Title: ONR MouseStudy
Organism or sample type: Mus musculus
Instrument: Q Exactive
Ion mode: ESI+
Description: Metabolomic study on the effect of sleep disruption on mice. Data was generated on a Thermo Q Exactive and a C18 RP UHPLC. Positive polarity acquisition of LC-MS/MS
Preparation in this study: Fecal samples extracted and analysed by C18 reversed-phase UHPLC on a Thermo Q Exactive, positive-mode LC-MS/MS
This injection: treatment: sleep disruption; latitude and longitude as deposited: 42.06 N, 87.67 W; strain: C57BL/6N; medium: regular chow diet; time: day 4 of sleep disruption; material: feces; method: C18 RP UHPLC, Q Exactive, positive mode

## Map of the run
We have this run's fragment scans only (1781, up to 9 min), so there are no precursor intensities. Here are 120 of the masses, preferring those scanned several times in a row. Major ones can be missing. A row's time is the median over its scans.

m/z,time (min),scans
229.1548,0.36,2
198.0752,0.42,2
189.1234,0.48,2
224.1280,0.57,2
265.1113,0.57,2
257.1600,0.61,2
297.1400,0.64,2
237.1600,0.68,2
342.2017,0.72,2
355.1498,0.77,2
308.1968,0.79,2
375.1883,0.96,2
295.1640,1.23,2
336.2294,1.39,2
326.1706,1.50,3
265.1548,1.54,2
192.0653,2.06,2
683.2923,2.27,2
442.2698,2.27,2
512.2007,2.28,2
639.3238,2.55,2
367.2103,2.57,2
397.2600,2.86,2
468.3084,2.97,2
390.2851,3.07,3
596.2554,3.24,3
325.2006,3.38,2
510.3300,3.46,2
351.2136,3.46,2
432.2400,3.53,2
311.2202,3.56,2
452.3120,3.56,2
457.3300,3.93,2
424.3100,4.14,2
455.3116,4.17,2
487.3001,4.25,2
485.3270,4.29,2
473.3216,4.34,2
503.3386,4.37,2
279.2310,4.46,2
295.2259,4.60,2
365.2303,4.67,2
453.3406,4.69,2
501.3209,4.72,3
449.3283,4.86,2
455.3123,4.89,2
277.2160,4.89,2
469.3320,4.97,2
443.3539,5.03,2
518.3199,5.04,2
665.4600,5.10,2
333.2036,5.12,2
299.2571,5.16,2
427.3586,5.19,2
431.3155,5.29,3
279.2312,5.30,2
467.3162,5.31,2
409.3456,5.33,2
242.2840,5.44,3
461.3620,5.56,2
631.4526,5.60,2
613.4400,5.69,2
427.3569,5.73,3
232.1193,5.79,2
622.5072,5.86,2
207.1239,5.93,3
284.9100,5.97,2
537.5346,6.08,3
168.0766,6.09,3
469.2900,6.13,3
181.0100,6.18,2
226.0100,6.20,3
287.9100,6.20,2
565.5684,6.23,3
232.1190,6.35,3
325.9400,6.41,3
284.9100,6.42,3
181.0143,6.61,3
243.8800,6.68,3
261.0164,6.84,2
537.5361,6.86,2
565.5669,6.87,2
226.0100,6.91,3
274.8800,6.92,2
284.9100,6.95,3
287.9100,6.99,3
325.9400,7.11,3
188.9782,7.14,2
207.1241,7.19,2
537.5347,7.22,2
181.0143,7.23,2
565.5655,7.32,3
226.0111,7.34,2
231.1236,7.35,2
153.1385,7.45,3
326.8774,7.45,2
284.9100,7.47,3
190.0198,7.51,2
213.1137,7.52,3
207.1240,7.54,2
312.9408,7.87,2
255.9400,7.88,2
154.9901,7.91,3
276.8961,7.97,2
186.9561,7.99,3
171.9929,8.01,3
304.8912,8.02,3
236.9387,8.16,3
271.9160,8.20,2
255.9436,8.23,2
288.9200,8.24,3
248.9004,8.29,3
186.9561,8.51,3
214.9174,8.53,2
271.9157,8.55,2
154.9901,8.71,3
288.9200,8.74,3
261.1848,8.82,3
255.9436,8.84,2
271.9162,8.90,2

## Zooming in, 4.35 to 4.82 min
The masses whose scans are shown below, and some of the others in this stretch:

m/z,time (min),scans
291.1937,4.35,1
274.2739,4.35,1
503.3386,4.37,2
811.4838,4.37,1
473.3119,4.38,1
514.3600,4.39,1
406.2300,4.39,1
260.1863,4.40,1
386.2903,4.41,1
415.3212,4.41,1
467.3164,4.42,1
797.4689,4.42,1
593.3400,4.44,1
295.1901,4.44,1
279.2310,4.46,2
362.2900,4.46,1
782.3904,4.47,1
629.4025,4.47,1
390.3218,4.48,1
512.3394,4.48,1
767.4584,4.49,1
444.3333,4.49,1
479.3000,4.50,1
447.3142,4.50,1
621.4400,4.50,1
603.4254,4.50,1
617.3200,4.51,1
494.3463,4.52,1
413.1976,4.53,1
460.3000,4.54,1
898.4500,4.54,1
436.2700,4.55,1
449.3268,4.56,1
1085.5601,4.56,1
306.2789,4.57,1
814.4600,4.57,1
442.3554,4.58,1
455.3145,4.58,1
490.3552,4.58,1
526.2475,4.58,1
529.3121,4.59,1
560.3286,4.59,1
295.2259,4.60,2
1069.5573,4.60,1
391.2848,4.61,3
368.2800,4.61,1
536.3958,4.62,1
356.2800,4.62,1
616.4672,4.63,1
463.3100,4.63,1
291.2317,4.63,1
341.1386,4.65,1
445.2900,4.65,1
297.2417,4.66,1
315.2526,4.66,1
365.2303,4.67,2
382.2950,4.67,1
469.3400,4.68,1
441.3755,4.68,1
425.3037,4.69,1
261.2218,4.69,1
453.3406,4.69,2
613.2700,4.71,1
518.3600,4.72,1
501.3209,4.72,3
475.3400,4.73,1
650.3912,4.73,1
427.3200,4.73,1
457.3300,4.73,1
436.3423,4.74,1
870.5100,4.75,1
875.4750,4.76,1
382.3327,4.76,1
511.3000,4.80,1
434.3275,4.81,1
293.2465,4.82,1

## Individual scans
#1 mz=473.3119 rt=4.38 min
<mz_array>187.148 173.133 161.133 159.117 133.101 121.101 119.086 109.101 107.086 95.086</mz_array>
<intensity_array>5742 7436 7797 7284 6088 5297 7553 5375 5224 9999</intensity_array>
Ion C31H41N2O2+; neutral C31H40N2O2, RDBE 13; structure open.
Peaks:
- 187.148 = C14H19+
- 173.133 = C13H17+
- 161.133 = C12H17+
- 159.117 = C12H15+
- 119.086 = C9H11+
- 109.101 = C8H13+
- 107.086 = C8H11+
- 95.086 = C7H11+

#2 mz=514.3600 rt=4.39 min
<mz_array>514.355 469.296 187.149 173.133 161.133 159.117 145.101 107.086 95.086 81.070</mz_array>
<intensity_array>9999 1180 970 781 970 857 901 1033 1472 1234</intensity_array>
Low-mass fragments fit 173.133 C13H17+, 161.133 C12H17+, 159.117 C12H15+, 145.101 C11H13+, 107.086 C8H11+, 95.086 C7H11+, 81.070 C6H9+.

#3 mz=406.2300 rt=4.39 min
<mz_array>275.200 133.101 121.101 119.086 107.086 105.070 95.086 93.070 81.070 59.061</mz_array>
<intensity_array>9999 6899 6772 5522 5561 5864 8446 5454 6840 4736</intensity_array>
Low-mass fragments fit 119.086 C9H11+, 107.086 C8H11+, 105.070 C8H9+, 95.086 C7H11+, 93.070 C7H9+, 81.070 C6H9+, 59.061 C2H7N2+.

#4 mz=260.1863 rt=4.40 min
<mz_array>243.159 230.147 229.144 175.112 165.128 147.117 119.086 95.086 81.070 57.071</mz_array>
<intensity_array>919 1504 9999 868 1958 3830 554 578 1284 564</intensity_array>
Likely formula C13H22O4 ([M+NH4]+, ion C13H26NO4+).
Peaks:
- 243.159 = C13H23O4+ (NH3 lost)
- 229.144 = C12H21O4+ (CH5N lost)
- 175.112 = C12H15O+
- 165.128 = C11H17O+
- 147.117 = C11H15+
- 119.086 = C9H11+
- 95.086 = C7H11+ (C6H15NO4 lost)
- 81.070 = C6H9+ (C7H17NO4 lost)
- 57.071 = C4H9+

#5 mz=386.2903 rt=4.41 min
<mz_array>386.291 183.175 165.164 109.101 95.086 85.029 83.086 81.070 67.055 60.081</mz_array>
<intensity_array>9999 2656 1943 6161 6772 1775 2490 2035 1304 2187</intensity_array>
Likely formula C21H39NO5 ([M+H]+, ion C21H40NO5+).
Peaks:
- 386.291 = C21H40NO5+ (precursor)
- 183.175 = C12H23O+
- 165.164 = C12H21+
- 109.101 = C8H13+
- 95.086 = C7H11+
- 85.029 = C4H5O2+
- 83.086 = C6H11+
- 81.070 = C6H9+
- 67.055 = C5H7+
- 60.081 = C3H10N+

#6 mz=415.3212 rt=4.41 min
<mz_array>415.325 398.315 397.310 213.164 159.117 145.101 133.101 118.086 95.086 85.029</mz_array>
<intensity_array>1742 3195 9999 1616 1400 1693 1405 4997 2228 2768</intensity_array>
Likely trihydroxycholestanoic acid, CC(CCCC(C)C1CCC2C3C(O)CC4CC(O)CCC4(C)C3CC(O)C12C)C(=O)O or a close isomer (C27H46O5, [M+H-2H2O]+).
Candidates for C27H46O5 [M+H-2H2O]+, with the chance of each:
- 0.20 trihydroxycholestanoic acid, CC(CCCC(C)C1CCC2C3C(O)CC4CC(O)CCC4(C)C3CC(O)C12C)C(=O)O
- 0.06 CC(CCCC(C)C1CC(O)C2C3C(O)CC4CC(O)CCC4(C)C3CCC12C)C(=O)O
- 0.04 CCC1C(O)C2C(CC(O)C3(C)C(C(C)CC(C)C(=O)O)CCC23)C2(C)CCC(O)CC12
- 0.70 other
Peaks:
- 415.325 = C27H43O3+ (precursor)
- 397.310 = C27H41O2+ (H2O lost)
- 213.164 = C16H21+
- 159.117 = C12H15+
- 145.101 = C11H13+
- 95.086 = C7H11+
- 85.029 = C4H5O2+

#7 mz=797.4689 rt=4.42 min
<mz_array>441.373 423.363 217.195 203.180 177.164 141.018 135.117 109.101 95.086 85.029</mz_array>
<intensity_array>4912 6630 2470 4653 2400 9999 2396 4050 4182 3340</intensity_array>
[M+H]+ of C42H68O14; a weak lead is Soyasaponin III, CC1(C)CC(O)C2(C)CCC3(C)C(=CCC4C5(C)CCC(OC6OC(C(=O)O)C(O)C(O)C6OC6OC(CO)C(O)C(O)C6O)C(C)(CO)C5CCC43C)C2C1 or something close to it.
Candidates for C42H68O14 [M+H]+, with the chance of each:
- 0.29 Soyasaponin III, CC1(C)CC(O)C2(C)CCC3(C)C(=CCC4C5(C)CCC(OC6OC(C(=O)O)C(O)C(O)C6OC6OC(CO)C(O)C(O)C6O)C(C)(CO)C5CCC43C)C2C1
- 0.71 other
Peaks:
- 441.373 = C30H49O2+
- 423.363 = C30H47O+
- 217.195 = C16H25+
- 203.180 = C15H23+
- 177.164 = C13H21+
- 141.018 = C6H5O4+
- 135.117 = C10H15+
- 109.101 = C8H13+
- 95.086 = C7H11+
- 85.029 = C4H5O2+

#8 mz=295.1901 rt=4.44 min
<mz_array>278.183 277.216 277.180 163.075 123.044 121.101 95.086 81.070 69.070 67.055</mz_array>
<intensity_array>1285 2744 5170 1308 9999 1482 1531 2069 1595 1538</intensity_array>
Likely formula C17H26O4 ([M+H]+, ion C17H27O4+).
Candidates for C17H26O4 [M+H]+, with the chance of each:
- 0.17 O=C(O)CCCCCCCCCCc1cc(O)cc(O)c1 (in silico)
- 0.08 11-(3,4-dihydroxyphenyl)undecanoic acid, O=C(O)CCCCCCCCCCc1ccc(O)c(O)c1
- 0.75 other
Peaks:
- 277.180 = C17H25O3+ (H2O lost)
- 163.075 = C10H11O2+ (C7H16O2 lost)
- 123.044 = C7H7O2+ (C10H20O2 lost)
- 95.086 = C7H11+
- 81.070 = C6H9+
- 69.070 = C5H9+
- 67.055 = C5H7+

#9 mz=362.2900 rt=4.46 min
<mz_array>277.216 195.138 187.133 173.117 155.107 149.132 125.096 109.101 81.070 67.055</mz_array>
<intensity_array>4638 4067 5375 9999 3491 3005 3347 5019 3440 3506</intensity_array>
Likely formula C19H36O5 ([M+NH4]+, ion C19H40NO5+).
Peaks:
- 277.216 = C18H29O2+
- 195.138 = C12H19O2+
- 187.133 = C10H19O3+ (C9H21NO2 lost)
- 173.117 = C9H17O3+ (C10H23NO2 lost)
- 155.107 = C9H15O2+
- 149.132 = C11H17+
- 125.096 = C8H13O+
- 109.101 = C8H13+
- 81.070 = C6H9+
- 67.055 = C5H7+

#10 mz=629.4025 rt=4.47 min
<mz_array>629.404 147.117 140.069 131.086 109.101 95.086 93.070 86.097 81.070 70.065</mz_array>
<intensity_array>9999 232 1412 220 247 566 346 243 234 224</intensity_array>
Low-mass fragments fit 147.117 C11H15+, 131.086 C10H11+, 109.101 C8H13+, 95.086 C7H11+, 93.070 C7H9+, 86.097 C5H12N+, 81.070 C6H9+, 70.065 C4H8N+. Commonly read as 86.097 (leucine or isoleucine immonium), 70.065 (proline immonium), though other structures fit.

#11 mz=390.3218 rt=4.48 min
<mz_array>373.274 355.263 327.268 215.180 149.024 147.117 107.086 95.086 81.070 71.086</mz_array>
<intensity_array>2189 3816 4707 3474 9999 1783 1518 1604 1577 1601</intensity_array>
Ion formula probably C21H44NO5+. This spectrum alone may not be enough to confirm it.

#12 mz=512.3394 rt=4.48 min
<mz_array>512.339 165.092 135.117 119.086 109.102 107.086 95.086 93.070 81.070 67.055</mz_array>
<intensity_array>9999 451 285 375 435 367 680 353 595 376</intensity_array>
Low-mass fragments fit 135.117 C10H15+, 119.086 C9H11+, 109.102 C8H13+, 107.086 C8H11+, 95.086 C7H11+, 93.070 C7H9+, 81.070 C6H9+, 67.055 C5H7+. Formula candidates: C31H46NO5+, score 0.47.

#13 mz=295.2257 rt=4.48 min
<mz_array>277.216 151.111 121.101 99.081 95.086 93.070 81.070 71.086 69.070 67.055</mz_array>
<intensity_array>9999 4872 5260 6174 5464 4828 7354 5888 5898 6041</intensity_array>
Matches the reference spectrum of FA 18:3;O: C18H30O3, ion [M+H]+. The places of the oxygens and of any double bond are not determined.
Peaks:
- 277.216 = C18H29O2+ (H2O lost)
- 151.111 = C10H15O+ (C8H16O2 lost)
- 99.081 = C6H11O+ (C12H20O2 lost)
- 95.086 = C7H11+
- 93.070 = C7H9+
- 81.070 = C6H9+
- 71.086 = C5H11+
- 69.070 = C5H9+
- 67.055 = C5H7+

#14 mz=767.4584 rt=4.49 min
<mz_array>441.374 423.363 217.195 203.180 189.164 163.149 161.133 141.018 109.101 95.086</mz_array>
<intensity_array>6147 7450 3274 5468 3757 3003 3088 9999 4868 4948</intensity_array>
Likely Soyasaponin IV, CC1(C)CC(O)C2(C)CCC3(C)C(=CCC4C5(C)CCC(OC6OC(C(=O)O)C(O)C(O)C6OC6OCC(O)C(O)C6O)C(C)(CO)C5CCC43C)C2C1 or a close isomer (C41H66O13, [M+H]+).
Candidates for C41H66O13 [M+H]+, with the chance of each:
- 0.30 Soyasaponin IV, CC1(C)CC(O)C2(C)CCC3(C)C(=CCC4C5(C)CCC(OC6OC(C(=O)O)C(O)C(O)C6OC6OCC(O)C(O)C6O)C(C)(CO)C5CCC43C)C2C1
- 0.05 CC1(C)CC(O)C2(C)CCC3(C)C(=CCC4C5(C)CCC(OC6OC(C(=O)O)C(O)C(O)C6OC6OC(CO)C(O)C6O)C(C)(CO)C5CCC43C)C2C1
- 0.65 other
Peaks:
- 441.374 = C30H49O2+
- 423.363 = C30H47O+
- 217.195 = C16H25+
- 203.180 = C15H23+
- 189.164 = C14H21+
- 163.149 = C12H19+
- 161.133 = C12H17+
- 141.018 = C6H5O4+
- 109.101 = C8H13+
- 95.086 = C7H11+

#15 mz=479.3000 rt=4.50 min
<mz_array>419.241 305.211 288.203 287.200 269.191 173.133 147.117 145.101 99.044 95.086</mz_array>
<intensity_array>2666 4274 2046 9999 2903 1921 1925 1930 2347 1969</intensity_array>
Likely formula C27H42O7 ([M+H]+, ion C27H43O7+).
Peaks:
- 419.241 = C24H35O6+ (C3H8O lost)
- 305.211 = C19H29O3+ (C8H14O4 lost)
- 287.200 = C19H27O2+ (C8H16O5 lost)
- 269.191 = C19H25O+
- 173.133 = C13H17+
- 147.117 = C11H15+
- 145.101 = C11H13+
- 99.044 = C5H7O2+
- 95.086 = C7H11+

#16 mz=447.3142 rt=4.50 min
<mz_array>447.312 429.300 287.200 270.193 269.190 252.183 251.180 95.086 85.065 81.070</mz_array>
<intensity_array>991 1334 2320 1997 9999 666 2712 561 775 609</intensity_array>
Ion formula probably C27H43O5+.
Peaks:
- 447.312 = C27H43O5+ (precursor)
- 429.300 = C27H41O4+ (H2O lost)
- 287.200 = C19H27O2+ (C8H16O3 lost)
- 269.190 = C19H25O+ (C8H18O4 lost)
- 95.086 = C7H11+
- 85.065 = C5H9O+
- 81.070 = C6H9+

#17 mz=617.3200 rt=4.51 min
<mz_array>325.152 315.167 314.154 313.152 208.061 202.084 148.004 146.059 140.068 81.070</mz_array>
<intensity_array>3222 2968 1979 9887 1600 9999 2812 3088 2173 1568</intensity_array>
Low-mass fragments fit 81.070 C6H9+.

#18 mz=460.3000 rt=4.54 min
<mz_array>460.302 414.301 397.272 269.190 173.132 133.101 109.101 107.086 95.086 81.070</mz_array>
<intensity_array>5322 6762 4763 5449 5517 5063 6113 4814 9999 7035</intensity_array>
Low-mass fragments fit 173.132 C13H17+, 109.101 C8H13+, 107.086 C8H11+, 95.086 C7H11+, 81.070 C6H9+.

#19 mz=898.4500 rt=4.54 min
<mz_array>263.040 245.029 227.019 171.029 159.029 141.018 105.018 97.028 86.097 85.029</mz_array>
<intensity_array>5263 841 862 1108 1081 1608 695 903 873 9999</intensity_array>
Low-mass fragments fit 105.018 C3H5O4+, 86.097 C5H12N+, 85.029 C4H5O2+.

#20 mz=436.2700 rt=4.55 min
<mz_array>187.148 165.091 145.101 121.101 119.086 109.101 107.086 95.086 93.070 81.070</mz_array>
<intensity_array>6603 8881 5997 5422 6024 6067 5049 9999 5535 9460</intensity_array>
Formula candidates: C24H38NO6+, score 0.51. Under C24H38NO6+: assigned ions: 187.148 C14H19+, 165.091 C10H13O2+, 145.101 C11H13+, 119.086 C9H11+, 109.101 C8H13+, 107.086 C8H11+, 95.086 C7H11+, 93.070 C7H9+, 81.070 C6H9+.

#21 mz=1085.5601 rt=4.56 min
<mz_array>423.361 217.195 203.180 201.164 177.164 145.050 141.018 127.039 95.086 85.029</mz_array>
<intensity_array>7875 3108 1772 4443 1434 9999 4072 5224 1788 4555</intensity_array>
The ion is C54H85O22+. This scan alone may not settle the call.
Candidates for C54H84O22 [M+H]+, with the chance of each:
- 0.19 CC1=C(O)C(=O)CC(OC2CC(C)(C)CC3C4=CCC5C6(C)CCC(OC7OC(C(=O)O)C(O)C(O)C7OC7OC(CO)C(O)C(O)C7OC7OC(CO)C(O)C(O)C7O)C(C)(CO)C6CCC5(C)C4(C)CCC23C)O1
- 0.81 other
Peaks:
- 423.361 = C30H47O+
- 217.195 = C16H25+
- 203.180 = C15H23+
- 201.164 = C15H21+
- 177.164 = C13H21+
- 145.050 = C6H9O4+
- 141.018 = C6H5O4+
- 127.039 = C6H7O3+
- 95.086 = C7H11+
- 85.029 = C4H5O2+

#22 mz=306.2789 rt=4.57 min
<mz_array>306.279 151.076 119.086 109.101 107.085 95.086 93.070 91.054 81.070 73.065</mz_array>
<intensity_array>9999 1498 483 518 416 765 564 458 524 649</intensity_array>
Ion formula probably C20H36NO+.
Peaks:
- 306.279 = C20H36NO+ (precursor)
- 119.086 = C9H11+ (C11H25NO lost)
- 109.101 = C8H13+ (C12H23NO lost)
- 107.085 = C8H11+ (C12H25NO lost)
- 95.086 = C7H11+
- 93.070 = C7H9+
- 91.054 = C7H7+
- 81.070 = C6H9+
- 73.065 = C4H9O+

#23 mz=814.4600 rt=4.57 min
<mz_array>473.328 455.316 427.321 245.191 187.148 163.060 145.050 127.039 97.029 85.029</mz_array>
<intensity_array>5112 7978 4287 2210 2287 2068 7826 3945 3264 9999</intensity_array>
Ion formula probably C41H68NO15+.
Peaks:
- 473.328 = C29H45O5+
- 455.316 = C29H43O4+
- 427.321 = C28H43O3+
- 245.191 = C17H25O+
- 187.148 = C14H19+
- 163.060 = C6H11O5+
- 145.050 = C6H9O4+
- 127.039 = C6H7O3+
- 97.029 = C5H5O2+
- 85.029 = C4H5O2+

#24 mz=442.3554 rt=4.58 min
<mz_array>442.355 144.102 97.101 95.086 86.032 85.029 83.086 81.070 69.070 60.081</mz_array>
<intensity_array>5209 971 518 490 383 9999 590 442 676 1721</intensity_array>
Lipid CAR 18:1;O (C25H47NO5, [M+H]+); chains and positions are not fixed.
Peaks:
- 442.355 = C25H48NO5+ (precursor)
- 144.102 = C7H14NO2+
- 97.101 = C7H13+
- 95.086 = C7H11+
- 85.029 = C4H5O2+
- 83.086 = C6H11+
- 81.070 = C6H9+
- 69.070 = C5H9+
- 60.081 = C3H10N+

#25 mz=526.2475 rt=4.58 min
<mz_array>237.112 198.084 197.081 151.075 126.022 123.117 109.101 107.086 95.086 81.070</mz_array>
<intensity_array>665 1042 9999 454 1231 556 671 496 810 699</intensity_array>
Ion formula probably C26H40NO8S+. This scan alone may not settle the call.
Candidates for C26H39NO8S [M+H]+, with the chance of each:
- 0.10 COc1c(O)c(C)c(CC=C(C)CCC=C(C)CCC=C(C)C(=O)NCCS(=O)(=O)O)c(O)c1OC (in silico)
- 0.90 other
Peaks:
- 237.112 = C13H17O4+
- 197.081 = C10H13O4+
- 151.075 = C9H11O2+
- 126.022 = C2H8NO3S+
- 123.117 = C9H15+
- 109.101 = C8H13+
- 107.086 = C8H11+
- 95.086 = C7H11+
- 81.070 = C6H9+

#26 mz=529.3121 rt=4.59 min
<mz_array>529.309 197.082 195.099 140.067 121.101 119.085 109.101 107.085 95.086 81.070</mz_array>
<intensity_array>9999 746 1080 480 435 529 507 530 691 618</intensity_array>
Low-mass fragments fit 107.085 C8H11+, 95.086 C7H11+, 81.070 C6H9+.

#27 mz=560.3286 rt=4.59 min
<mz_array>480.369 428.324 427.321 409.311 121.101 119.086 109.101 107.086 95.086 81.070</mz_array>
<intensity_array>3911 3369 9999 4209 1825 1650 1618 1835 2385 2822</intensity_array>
Ion formula probably C28H50NO8S+. This scan alone may not settle the call.
Peaks:
- 480.369 = C28H50NO5+ (SO3 lost)
- 427.321 = C25H47O3S+ (C3H3NO5 lost)
- 409.311 = C25H45O2S+ (C3H5NO6 lost)
- 119.086 = C9H11+
- 109.101 = C8H13+
- 107.086 = C8H11+
- 95.086 = C7H11+
- 81.070 = C6H9+

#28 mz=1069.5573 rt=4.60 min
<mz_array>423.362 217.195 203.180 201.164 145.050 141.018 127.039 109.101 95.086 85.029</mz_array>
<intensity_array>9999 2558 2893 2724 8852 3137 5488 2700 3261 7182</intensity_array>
Likely Soyasaponin bg, CC1=C(O)C(=O)CC(OC2CC(C)(C)CC3C4=CCC5C6(C)CCC(OC7OC(C(=O)O)C(O)C(O)C7OC7OC(CO)C(O)C(O)C7OC7OC(C)C(O)C(O)C7O)C(C)(CO)C6CCC5(C)C4(C)CCC23C)O1 or a close isomer (C54H84O21, [M+H]+).
Candidates, with the chance of each:
- 0.21 Soyasaponin bg, CC1=C(O)C(=O)CC(OC2CC(C)(C)CC3C4=CCC5C6(C)CCC(OC7OC(C(=O)O)C(O)C(O)C7OC7OC(CO)C(O)C(O)C7OC7OC(C)C(O)C(O)C7O)C(C)(CO)C6CCC5(C)C4(C)CCC23C)O1 as [M+H]+
- 0.03 Primulic acid, CC1OC(OC2C(OC3CCC4(C)C(CCC5(C)C4CC=C4C6CC(C)(C)CCC6(CO)C(O)CC45C)C3(C)C)OC(C(=O)O)C(OC3OC(COC4OC(CO)C(O)C(O)C4O)C(O)C(O)C3O)C2O)C(O)C(O)C1O as [M+H-2H2O]+
- 0.76 other
Peaks:
- 423.362 = C30H47O+
- 217.195 = C16H25+
- 203.180 = C15H23+
- 201.164 = C15H21+
- 145.050 = C6H9O4+
- 141.018 = C6H5O4+
- 127.039 = C6H7O3+
- 109.101 = C8H13+
- 95.086 = C7H11+
- 85.029 = C4H5O2+

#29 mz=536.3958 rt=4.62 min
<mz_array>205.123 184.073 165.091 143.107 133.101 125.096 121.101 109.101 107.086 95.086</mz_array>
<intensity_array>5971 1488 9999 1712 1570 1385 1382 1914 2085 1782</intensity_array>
Likely formula C31H50O6 ([M+NH4]+, ion C31H54NO6+).
Peaks:
- 205.123 = C13H17O2+
- 165.091 = C10H13O2+
- 143.107 = C8H15O2+
- 125.096 = C8H13O+
- 109.101 = C8H13+
- 107.086 = C8H11+
- 95.086 = C7H11+

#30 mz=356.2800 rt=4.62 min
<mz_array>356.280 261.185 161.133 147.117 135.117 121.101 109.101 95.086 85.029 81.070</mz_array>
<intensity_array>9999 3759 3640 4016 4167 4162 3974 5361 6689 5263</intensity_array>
Probably CAR 13:1, C20H38NO4, as [M]+.
Peaks:
- 356.280 = C20H38NO4+ (precursor)
- 261.185 = C17H25O2+
- 161.133 = C12H17+
- 147.117 = C11H15+
- 135.117 = C10H15+
- 109.101 = C8H13+
- 95.086 = C7H11+
- 85.029 = C4H5O2+
- 81.070 = C6H9+

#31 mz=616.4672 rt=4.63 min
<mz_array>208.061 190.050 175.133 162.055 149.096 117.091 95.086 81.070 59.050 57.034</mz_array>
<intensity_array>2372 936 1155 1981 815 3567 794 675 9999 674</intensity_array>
The ion is C30H66NO11+.
Peaks:
- 208.061 = C10H10NO4+
- 190.050 = C10H8NO3+
- 175.133 = C9H19O3+
- 162.055 = C9H8NO2+
- 149.096 = C10H13O+
- 117.091 = C6H13O2+
- 95.086 = C7H11+
- 81.070 = C6H9+
- 59.050 = C3H7O+
- 57.034 = C3H5O+

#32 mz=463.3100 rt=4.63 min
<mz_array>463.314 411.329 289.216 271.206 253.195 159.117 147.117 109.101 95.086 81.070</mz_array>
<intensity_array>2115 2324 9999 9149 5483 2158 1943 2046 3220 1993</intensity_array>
Low-mass fragments fit 159.117 C12H15+, 147.117 C11H15+, 109.101 C8H13+, 95.086 C7H11+, 81.070 C6H9+.

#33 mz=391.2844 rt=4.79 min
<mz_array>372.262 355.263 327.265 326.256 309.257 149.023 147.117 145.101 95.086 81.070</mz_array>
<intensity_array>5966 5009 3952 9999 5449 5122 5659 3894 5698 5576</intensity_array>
The ion is C24H39O4+. Likely class: Steroids and steroid derivatives.
Peaks:
- 355.263 = C24H35O2+ (2 H2O lost)
- 309.257 = C23H33+
- 149.023 = C8H5O3+
- 147.117 = C11H15+
- 145.101 = C11H13+
- 95.086 = C7H11+
- 81.070 = C6H9+

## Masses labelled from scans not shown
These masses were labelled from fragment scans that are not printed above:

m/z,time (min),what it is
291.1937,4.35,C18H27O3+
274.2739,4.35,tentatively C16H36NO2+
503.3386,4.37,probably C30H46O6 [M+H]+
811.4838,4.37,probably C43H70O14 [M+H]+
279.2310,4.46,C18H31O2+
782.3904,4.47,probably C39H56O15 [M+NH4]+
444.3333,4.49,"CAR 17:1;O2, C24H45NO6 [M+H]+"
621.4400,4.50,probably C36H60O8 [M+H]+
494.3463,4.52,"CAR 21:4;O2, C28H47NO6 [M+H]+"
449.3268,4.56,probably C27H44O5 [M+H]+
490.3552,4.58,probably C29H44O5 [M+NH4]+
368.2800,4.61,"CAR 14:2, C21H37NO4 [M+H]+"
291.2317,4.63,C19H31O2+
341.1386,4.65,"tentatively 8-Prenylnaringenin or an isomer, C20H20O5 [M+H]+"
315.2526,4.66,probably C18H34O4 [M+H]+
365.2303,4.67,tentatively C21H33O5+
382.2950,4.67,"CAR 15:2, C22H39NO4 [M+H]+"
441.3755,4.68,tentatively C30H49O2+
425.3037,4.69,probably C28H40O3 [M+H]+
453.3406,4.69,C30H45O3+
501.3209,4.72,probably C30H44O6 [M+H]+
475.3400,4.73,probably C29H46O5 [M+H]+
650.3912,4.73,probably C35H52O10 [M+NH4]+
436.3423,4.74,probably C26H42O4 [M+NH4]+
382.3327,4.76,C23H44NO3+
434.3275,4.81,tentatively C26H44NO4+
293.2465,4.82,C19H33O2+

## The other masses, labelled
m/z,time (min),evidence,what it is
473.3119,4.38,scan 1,C31H41N2O2+
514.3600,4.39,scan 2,unassigned
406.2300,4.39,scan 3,unassigned
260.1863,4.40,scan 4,probably C13H22O4 [M+NH4]+
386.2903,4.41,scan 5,probably C21H39NO5 [M+H]+
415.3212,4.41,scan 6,"likely trihydroxycholestanoic acid or an isomer, C27H46O5 [M+H-2H2O]+"
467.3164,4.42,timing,probably [M+H-2H2O]+ of the molecule that gives 503.3386 (C30H46O6)
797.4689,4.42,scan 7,"tentatively Soyasaponin III or an isomer, C42H68O14 [M+H]+"
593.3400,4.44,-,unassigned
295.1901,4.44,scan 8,probably C17H26O4 [M+H]+
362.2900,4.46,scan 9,probably C19H36O5 [M+NH4]+
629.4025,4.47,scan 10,unassigned
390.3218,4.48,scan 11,tentatively C21H44NO5+
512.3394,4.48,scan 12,unassigned
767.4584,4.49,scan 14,"likely Soyasaponin IV or an isomer, C41H66O13 [M+H]+"
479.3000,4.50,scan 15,probably C27H42O7 [M+H]+
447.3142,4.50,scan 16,tentatively C27H43O5+
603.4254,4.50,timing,probably [M+H-H2O]+ of the molecule that gives 621.4400 (C36H60O8)
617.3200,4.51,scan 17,unassigned
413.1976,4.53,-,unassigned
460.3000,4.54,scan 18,unassigned
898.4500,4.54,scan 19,unassigned
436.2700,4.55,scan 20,unassigned
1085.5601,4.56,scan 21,probably C54H85O22+
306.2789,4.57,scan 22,tentatively C20H36NO+
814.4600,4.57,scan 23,tentatively C41H68NO15+
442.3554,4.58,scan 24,"CAR 18:1;O, C25H47NO5 [M+H]+"
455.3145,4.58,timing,probably [M+H-H2O]+ of the molecule that gives 490.3552 (C29H44O5)
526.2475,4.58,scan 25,tentatively C26H40NO8S+
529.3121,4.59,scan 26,unassigned
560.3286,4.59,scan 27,tentatively C28H50NO8S+
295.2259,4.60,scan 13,"putatively FA 18:3;O, C18H30O3 [M+H]+"
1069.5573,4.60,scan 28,"likely Soyasaponin bg or an isomer, C54H84O21 [M+H]+"
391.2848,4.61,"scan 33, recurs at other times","C24H39O4+ (perhaps background, or a peak's tail)"
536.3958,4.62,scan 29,probably C31H50O6 [M+NH4]+
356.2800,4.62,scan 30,"likely CAR 13:1, C20H38NO4 [M]+"
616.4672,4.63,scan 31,C30H66NO11+
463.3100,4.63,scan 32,unassigned
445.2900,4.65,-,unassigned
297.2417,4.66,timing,probably [M+H-H2O]+ of the molecule that gives 315.2526 (C18H34O4)
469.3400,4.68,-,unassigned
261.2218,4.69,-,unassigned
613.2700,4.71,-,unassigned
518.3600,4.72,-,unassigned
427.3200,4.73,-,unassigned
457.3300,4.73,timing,probably [M+H-H2O]+ of the molecule that gives 475.3400 (C29H46O5)
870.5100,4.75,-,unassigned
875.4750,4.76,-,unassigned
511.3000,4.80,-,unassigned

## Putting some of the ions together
- At 4.37 min, 2 masses probably come from one molecule, C30H46O6: 503.3386 [M+H]+ and 467.3164 [M+H-2H2O]+.
- At 4.50 min, 2 masses probably come from one molecule, C36H60O8: 621.4400 [M+H]+ and 603.4254 [M+H-H2O]+.
- At 4.58 min, 2 masses probably come from one molecule, C29H44O5: 490.3552 [M+NH4]+ and 455.3145 [M+H-H2O]+.
- At 4.66 min, 2 masses probably come from one molecule, C18H34O4: 315.2526 [M+H]+ and 297.2417 [M+H-H2O]+.
- At 4.73 min, 2 masses probably come from one molecule, C29H46O5: 475.3400 [M+H]+ and 457.3300 [M+H-H2O]+.